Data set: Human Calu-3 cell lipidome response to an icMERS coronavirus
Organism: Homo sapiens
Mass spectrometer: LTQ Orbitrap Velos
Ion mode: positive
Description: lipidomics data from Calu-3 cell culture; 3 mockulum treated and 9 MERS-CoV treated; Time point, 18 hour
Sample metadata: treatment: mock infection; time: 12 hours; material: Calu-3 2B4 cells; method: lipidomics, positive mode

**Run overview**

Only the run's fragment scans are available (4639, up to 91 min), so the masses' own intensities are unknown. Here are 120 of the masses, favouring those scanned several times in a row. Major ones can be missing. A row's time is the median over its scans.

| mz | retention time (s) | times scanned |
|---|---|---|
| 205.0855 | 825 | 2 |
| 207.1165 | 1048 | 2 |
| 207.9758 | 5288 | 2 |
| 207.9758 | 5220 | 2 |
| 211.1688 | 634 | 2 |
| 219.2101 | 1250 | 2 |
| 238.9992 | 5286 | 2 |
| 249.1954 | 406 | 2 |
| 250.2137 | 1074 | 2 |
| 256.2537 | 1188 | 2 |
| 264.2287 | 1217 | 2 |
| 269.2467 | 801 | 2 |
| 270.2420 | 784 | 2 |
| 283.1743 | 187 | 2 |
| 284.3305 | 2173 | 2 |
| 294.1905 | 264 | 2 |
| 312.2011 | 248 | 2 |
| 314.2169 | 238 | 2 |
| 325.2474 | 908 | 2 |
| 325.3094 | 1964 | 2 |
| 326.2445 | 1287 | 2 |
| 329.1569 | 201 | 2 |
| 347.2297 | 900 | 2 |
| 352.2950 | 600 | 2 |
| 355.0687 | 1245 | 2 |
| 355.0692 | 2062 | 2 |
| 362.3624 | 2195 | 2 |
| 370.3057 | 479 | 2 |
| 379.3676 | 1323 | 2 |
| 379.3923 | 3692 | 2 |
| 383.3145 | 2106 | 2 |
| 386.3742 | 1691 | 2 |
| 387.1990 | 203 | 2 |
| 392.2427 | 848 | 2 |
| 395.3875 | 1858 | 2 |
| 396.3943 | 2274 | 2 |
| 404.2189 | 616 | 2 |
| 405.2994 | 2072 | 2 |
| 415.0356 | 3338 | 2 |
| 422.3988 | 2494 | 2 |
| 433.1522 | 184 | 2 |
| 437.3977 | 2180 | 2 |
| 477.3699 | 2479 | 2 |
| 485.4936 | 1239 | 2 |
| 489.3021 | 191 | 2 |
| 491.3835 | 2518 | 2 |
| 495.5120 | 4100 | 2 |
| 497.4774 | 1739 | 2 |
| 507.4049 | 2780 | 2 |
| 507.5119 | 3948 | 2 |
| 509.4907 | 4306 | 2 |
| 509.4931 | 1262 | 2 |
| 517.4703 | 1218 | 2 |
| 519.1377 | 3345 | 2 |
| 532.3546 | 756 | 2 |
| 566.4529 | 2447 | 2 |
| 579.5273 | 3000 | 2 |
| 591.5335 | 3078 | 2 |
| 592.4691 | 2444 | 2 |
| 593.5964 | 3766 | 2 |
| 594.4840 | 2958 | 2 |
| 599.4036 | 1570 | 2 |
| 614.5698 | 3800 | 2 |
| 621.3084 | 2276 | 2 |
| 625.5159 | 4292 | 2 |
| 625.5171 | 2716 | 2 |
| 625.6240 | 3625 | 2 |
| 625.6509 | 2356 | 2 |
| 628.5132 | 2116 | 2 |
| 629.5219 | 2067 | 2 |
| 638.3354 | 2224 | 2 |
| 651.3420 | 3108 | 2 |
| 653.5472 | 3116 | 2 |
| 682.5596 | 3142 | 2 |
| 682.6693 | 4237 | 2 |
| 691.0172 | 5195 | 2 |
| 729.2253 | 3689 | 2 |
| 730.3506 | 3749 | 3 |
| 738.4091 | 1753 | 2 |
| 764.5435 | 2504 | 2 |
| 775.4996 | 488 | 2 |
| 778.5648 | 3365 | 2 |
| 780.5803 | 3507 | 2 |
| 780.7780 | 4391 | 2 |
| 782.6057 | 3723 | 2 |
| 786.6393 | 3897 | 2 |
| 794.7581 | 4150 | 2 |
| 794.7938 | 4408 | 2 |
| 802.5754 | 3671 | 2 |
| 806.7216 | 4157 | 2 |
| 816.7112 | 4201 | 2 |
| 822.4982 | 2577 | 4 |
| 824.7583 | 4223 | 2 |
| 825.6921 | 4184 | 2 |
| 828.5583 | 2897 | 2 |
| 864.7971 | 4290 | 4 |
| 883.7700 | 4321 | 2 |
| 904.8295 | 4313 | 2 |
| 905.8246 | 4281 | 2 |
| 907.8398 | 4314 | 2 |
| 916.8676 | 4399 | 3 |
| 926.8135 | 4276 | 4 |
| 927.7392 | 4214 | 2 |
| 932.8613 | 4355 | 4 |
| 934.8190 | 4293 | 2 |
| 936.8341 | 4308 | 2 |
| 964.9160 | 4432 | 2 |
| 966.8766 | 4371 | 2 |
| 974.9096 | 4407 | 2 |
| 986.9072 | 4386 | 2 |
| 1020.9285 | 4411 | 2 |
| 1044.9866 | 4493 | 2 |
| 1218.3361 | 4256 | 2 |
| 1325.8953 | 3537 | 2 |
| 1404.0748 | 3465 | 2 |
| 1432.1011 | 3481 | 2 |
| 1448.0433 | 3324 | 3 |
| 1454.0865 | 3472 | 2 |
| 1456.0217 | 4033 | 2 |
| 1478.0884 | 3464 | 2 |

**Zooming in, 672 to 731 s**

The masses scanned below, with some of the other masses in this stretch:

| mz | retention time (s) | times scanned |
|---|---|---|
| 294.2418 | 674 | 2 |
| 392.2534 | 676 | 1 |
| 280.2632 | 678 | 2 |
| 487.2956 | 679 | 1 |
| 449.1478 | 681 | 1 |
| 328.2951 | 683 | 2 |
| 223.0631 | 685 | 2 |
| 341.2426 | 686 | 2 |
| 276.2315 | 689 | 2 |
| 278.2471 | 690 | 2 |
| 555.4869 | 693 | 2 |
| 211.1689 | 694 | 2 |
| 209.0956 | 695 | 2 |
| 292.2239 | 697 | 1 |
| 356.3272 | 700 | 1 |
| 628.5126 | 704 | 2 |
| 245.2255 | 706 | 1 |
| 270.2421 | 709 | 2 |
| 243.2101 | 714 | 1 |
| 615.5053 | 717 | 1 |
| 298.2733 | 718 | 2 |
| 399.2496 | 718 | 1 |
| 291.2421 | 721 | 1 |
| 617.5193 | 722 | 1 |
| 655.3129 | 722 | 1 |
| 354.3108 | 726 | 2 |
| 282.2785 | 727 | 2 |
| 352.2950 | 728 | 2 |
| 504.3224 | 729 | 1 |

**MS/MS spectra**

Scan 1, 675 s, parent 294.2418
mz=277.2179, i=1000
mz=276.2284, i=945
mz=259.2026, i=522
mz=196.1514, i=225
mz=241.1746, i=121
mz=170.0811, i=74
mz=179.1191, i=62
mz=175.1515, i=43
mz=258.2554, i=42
The ion is C18H32NO2+.

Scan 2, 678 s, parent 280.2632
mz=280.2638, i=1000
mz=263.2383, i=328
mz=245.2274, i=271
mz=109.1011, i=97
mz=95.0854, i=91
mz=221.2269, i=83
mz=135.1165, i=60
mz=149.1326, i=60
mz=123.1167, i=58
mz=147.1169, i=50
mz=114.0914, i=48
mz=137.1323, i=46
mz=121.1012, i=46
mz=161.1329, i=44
Likely formula C18H33NO ([M+H]+, ion C18H34NO+).
Peak assignments: m/z 95.0854 C7H11+; m/z 109.1011 C8H13+; m/z 114.0914 C6H12NO+; m/z 121.1012 C9H13+; m/z 123.1167 C9H15+; m/z 135.1165 C10H15+; m/z 137.1323 C10H17+; m/z 147.1169 C11H15+; m/z 149.1326 C11H17+; m/z 221.2269 C16H29+; m/z 245.2274 C18H29+; m/z 263.2383 C18H31O+; m/z 280.2638 C18H34NO+ (precursor)

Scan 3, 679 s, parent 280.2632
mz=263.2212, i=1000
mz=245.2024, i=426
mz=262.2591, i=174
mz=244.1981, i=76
Tentative composition C18H34NO+. This scan alone may not settle the call. Some main peaks are unassigned, so the spectrum may be mixed.

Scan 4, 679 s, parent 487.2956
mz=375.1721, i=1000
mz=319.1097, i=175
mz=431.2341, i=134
Tentatively CC(C)(C)c1cc2c(c(C(C)(C)C)c1)OP(=O)(O)Oc1c(cc(C(C)(C)C)cc1C(C)(C)C)C2 (C29H43O4P, [M+H]+).
Peak assignments: m/z 319.1097 C17H20O4P+; m/z 375.1721 C21H28O4P+; m/z 431.2341 C25H36O4P+
Ranked candidates for C29H43O4P [M+H]+: CC(C)(C)c1cc2c(c(C(C)(C)C)c1)OP(=O)(O)Oc1c(cc(C(C)(C)C)cc1C(C)(C)C)C2: 52%; CC(C)(C)c1ccc2c(C(C)(C)C)c1Cc1c(C(C)(C)C)ccc(c1C(C)(C)C)OP(=O)(O)O2: 4%; COP1(=O)Oc2c(cc(C(C)(C)C)cc2C(C)(C)C)-c2cc(C(C)(C)C)cc(C(C)(C)C)c2O1: 4%; CC(C)(C)c1cc2c(c(C(C)(C)C)c1)Cc1c(cc(C(C)(C)C)cc1C(C)(C)C)OP(=O)(O)O2: 4%; not listed: 36%

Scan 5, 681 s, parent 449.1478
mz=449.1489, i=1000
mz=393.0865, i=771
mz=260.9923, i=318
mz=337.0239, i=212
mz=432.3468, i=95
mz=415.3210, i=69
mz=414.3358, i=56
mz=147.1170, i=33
Mass differences fit C4H8 to 393.0865. Candidate ion formulas, none certain: C20H25N4O6S+ 0.42.

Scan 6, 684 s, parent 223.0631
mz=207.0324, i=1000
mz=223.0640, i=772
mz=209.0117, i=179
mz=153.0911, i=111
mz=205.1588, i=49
Reads as siloxane background ion.

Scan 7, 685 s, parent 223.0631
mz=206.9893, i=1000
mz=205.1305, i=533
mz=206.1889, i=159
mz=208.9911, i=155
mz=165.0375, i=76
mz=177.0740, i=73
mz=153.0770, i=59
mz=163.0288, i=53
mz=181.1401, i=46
Reads as siloxane background ion. This scan alone may not settle the call.

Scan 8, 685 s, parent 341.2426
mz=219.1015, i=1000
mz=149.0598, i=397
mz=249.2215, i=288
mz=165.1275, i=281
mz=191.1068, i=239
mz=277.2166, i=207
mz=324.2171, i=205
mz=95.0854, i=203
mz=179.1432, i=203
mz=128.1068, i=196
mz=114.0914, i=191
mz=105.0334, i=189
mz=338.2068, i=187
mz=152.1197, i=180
Mass differences fit NH3 to 324.2171. Candidate ion formulas, none certain: C18H33N2O4+ 0.88. Top candidate: [M+H]+ of C18H32N2O4. If C18H33N2O4+: fragment formulas: 324.2171 C18H30NO4+, 249.2215 C17H29O+, 179.1432 C12H19O+, 165.1275 C11H17O+, 149.0598 C9H9O2+, 128.1068 C7H14NO+, 114.0914 C6H12NO+, 105.0334 C7H5O+, 95.0854 C7H11+.

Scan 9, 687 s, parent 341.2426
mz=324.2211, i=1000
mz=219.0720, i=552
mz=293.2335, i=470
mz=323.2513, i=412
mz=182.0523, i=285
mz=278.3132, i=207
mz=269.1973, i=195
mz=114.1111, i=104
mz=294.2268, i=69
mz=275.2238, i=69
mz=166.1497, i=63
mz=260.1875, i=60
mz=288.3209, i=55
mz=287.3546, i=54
Tentative composition C18H33N2O4+.

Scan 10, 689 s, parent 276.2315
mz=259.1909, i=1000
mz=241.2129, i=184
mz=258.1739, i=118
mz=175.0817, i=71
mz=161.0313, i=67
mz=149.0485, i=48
The ion is C18H30NO+. This scan alone may not settle the call.

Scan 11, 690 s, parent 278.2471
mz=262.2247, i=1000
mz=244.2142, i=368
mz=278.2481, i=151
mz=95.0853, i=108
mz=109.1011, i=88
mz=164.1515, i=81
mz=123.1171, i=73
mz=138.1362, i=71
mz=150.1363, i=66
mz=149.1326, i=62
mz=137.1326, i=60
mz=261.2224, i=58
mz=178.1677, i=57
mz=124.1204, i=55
The ion is C18H32NO+. This scan alone may not settle the call. Some main peaks are unassigned, so the spectrum may be mixed.

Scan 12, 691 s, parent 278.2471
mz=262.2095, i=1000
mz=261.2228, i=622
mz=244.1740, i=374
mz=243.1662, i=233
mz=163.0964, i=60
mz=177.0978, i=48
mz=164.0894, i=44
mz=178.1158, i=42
Tentative composition C18H32NO+. Some main peaks are unassigned, so the spectrum may be mixed.

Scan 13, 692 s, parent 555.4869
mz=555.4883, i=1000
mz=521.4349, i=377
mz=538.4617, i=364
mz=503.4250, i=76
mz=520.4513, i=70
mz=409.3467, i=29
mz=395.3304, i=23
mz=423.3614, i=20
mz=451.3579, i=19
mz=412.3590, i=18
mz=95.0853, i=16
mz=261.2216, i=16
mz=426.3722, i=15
Tentative composition C36H63N2O2+. This scan alone may not settle the call.

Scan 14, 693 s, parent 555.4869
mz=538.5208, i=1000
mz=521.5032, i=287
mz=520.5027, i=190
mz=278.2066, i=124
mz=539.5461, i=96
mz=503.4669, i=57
Tentative composition C36H63N2O2+. This scan alone may not settle the call. Some main peaks are unassigned, so the spectrum may be mixed.

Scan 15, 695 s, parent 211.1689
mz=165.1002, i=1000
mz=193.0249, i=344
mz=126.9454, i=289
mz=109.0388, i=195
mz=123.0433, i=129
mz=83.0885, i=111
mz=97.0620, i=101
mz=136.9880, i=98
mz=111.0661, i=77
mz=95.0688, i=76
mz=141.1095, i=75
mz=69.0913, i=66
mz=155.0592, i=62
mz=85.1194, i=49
Tentative composition C13H23O2+. This scan alone may not settle the call. Some main peaks are unassigned, so the spectrum may be mixed.

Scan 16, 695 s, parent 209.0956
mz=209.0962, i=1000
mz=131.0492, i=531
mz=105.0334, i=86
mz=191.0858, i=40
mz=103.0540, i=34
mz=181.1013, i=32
Likely Chalcone, O=C(C=Cc1ccccc1)c1ccccc1 (C15H12O, [M+H]+).
Peak assignments: m/z 103.0540 C8H7+ (piece *C=Cc1ccccc1); m/z 105.0334 C7H5O+ benzoyl; m/z 131.0492 C9H7O+; m/z 181.1013 C14H13+; m/z 191.0858 C15H11+; m/z 209.0962 C15H13O+ (precursor)
Ranked candidates for C15H12O [M+H]+: Chalcone, O=C(C=Cc1ccccc1)c1ccccc1: 88%; not listed: 12%

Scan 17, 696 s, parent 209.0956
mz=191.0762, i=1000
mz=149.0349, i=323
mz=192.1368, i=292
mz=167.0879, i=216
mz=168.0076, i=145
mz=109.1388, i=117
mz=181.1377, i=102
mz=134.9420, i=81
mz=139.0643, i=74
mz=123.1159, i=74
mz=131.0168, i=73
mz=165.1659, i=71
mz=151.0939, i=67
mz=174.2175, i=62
The ion is C15H13O+. This scan alone may not settle the call. Some main peaks are unassigned, so the spectrum may be mixed.

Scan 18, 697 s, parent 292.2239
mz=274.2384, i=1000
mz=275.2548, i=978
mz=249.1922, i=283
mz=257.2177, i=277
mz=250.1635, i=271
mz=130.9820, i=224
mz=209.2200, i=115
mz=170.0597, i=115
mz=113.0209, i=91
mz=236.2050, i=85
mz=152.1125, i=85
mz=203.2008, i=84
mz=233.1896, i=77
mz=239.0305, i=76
Tentative composition C16H31NNaO2+. Another ion of the same compound would help confirm this. Some main peaks are unassigned, so the spectrum may be mixed.

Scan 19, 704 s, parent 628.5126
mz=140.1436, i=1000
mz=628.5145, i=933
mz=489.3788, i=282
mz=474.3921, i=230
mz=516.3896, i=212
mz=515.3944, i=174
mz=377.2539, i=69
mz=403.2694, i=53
Candidate ion formulas, none certain: C36H70NO7+ 0.83. If C36H70NO7+: assigned product ions: 516.3896 C28H54NO7+, 515.3944 C29H55O7+, 489.3788 C27H53O7+, 403.2694 C21H39O7+, 377.2539 C19H37O7+, 140.1436 C9H18N+.

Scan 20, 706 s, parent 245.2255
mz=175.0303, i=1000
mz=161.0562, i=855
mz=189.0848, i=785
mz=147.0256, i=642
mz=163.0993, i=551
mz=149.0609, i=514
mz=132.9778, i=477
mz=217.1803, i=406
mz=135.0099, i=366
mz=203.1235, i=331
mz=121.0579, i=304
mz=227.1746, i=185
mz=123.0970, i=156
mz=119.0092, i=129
The ion is C18H29+. This scan alone may not settle the call. Some main peaks are unassigned, so the spectrum may be mixed.

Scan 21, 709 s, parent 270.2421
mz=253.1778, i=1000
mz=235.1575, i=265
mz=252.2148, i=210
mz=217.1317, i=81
Tentative composition C16H32NO2+. This scan alone may not settle the call. Some main peaks are unassigned, so the spectrum may be mixed.

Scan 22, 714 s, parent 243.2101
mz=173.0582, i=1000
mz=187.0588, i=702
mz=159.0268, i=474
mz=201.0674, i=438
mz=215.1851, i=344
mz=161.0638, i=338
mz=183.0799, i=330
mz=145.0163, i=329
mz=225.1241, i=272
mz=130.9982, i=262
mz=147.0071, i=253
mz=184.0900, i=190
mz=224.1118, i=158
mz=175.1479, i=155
The ion is C18H27+. This scan alone may not settle the call. Some main peaks are unassigned, so the spectrum may be mixed.

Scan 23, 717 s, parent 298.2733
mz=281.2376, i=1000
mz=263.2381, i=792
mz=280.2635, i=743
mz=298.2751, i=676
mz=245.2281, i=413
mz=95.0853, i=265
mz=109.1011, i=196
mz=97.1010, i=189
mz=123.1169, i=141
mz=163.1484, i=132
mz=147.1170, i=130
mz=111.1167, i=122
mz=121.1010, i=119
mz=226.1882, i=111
The ion is C18H36NO2+.
Peak assignments: m/z 95.0853 C7H11+; m/z 97.1010 C7H13+; m/z 109.1011 C8H13+; m/z 111.1167 C8H15+; m/z 121.1010 C9H13+; m/z 123.1169 C9H15+; m/z 147.1170 C11H15+; m/z 163.1484 C12H19+; m/z 263.2381 C18H31O+; m/z 280.2635 C18H34NO+; m/z 298.2751 C18H36NO2+ (precursor)

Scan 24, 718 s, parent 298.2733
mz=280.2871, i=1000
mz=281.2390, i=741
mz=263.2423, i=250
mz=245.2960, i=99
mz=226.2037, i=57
The ion is C18H36NO2+. This scan alone may not settle the call. Some main peaks are unassigned, so the spectrum may be mixed.

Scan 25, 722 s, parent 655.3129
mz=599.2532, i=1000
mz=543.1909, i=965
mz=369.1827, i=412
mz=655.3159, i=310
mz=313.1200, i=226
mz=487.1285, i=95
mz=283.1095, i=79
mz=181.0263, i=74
Mass differences fit C4H8 to 599.2532. Candidate ion formulas, none certain: C40H44N2NaO5+ 0.56. Top candidate: [M+Na]+ of C40H44N2O5. If C40H44N2NaO5+: assigned ions: 599.2532 C36H36N2NaO5+, 543.1909 C32H28N2NaO5+, 487.1285 C28H20N2NaO5+, 313.1200 C20H18NaO2+, 283.1095 C19H16NaO+, 181.0263 C10H6NaO2+.

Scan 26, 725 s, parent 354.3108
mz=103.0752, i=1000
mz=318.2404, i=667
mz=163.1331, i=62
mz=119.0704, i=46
Reads as siloxane background ion. This scan alone may not settle the call.

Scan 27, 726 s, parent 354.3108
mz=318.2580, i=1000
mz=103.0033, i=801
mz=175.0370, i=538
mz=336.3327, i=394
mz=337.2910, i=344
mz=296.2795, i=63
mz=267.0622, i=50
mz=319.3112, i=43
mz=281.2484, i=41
Reads as siloxane background ion. This scan alone may not settle the call.

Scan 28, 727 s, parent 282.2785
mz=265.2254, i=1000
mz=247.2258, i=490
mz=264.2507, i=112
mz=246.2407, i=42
The ion is C18H36NO+. This scan alone may not settle the call. Some main peaks are unassigned, so the spectrum may be mixed.

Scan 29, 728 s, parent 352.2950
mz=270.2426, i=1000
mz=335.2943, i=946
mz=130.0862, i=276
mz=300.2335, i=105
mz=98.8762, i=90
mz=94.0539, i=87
Tentative composition C20H38N3O2+. This scan alone may not settle the call.
Peak assignments: m/z 130.0862 C6H12NO2+; m/z 270.2426 C16H32NO2+; m/z 335.2943 C20H37N3O+•

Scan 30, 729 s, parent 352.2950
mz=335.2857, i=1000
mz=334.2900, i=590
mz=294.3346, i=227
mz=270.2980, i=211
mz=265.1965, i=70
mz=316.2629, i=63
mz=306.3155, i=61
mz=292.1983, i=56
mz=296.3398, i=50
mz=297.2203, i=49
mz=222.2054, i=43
Tentative composition C20H38N3O2+. This scan alone may not settle the call. Some main peaks are unassigned, so the spectrum may be mixed.

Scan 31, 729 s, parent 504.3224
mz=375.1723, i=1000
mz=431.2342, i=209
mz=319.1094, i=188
Likely formula C29H43O4P ([M+NH4]+, ion C29H47NO4P+).
Peak assignments: m/z 319.1094 C17H20O4P+; m/z 375.1723 C21H28O4P+; m/z 431.2342 C25H36O4P+
Ranked candidates for C29H43O4P [M+NH4]+: CC(C)(C)c1cc2c(c(C(C)(C)C)c1)OP(=O)(O)Oc1c(cc(C(C)(C)C)cc1C(C)(C)C)C2: 37%; not listed: 63%

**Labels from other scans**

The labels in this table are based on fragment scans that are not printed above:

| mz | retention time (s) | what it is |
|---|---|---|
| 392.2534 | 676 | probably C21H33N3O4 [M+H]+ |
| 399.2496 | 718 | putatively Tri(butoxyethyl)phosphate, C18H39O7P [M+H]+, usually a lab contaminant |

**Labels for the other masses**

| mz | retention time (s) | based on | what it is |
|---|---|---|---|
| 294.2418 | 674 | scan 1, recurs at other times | probably C18H32NO2+ (perhaps background, or a peak's tail) |
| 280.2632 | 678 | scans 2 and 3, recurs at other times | probably C18H33NO [M+H]+ (perhaps background, or a peak's tail) |
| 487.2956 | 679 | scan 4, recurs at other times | tentatively CC(C)(C)c1cc2c(c(C(C)(C)C)c1)OP(=O)(O)Oc1c(cc(C(C)(C)C)cc1C(C)(C)C)C2, C29H43O4P [M+H]+, usually a lab contaminant (perhaps background, or a peak's tail) |
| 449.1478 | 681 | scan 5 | unknown |
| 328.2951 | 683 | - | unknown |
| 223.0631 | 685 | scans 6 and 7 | probably a siloxane background ion |
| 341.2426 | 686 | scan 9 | tentatively C18H33N2O4+ |
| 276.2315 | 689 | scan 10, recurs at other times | probably C18H30NO+ (perhaps background, or a peak's tail) |
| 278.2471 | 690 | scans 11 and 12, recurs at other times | probably C18H32NO+ (the spectrum may be mixed) (perhaps background, or a peak's tail) |
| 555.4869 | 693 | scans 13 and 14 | tentatively C36H63N2O2+ |
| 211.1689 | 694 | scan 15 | tentatively C13H23O2+ (the spectrum may be mixed) |
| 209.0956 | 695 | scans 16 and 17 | likely Chalcone, C15H12O [M+H]+ |
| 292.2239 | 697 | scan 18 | tentatively C16H31NNaO2+ (the spectrum may be mixed) |
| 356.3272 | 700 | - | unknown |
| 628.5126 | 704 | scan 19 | unknown |
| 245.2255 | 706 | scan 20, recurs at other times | probably C18H29+ (the spectrum may be mixed) (perhaps background, or a peak's tail) |
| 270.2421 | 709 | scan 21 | tentatively C16H32NO2+ (the spectrum may be mixed) |
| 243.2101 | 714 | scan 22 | probably C18H27+ (the spectrum may be mixed) |
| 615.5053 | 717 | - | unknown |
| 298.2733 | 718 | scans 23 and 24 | C18H36NO2+ |
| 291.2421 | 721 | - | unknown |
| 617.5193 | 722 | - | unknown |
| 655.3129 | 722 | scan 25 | unknown |
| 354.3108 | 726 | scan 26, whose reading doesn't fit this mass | unknown |
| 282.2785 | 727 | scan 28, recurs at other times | probably C18H36NO+ (the spectrum may be mixed) (perhaps background, or a peak's tail) |
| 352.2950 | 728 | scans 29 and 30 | tentatively C20H38N3O2+ |
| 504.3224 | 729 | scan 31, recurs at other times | probably C29H43O4P [M+NH4]+ (perhaps background, or a peak's tail) |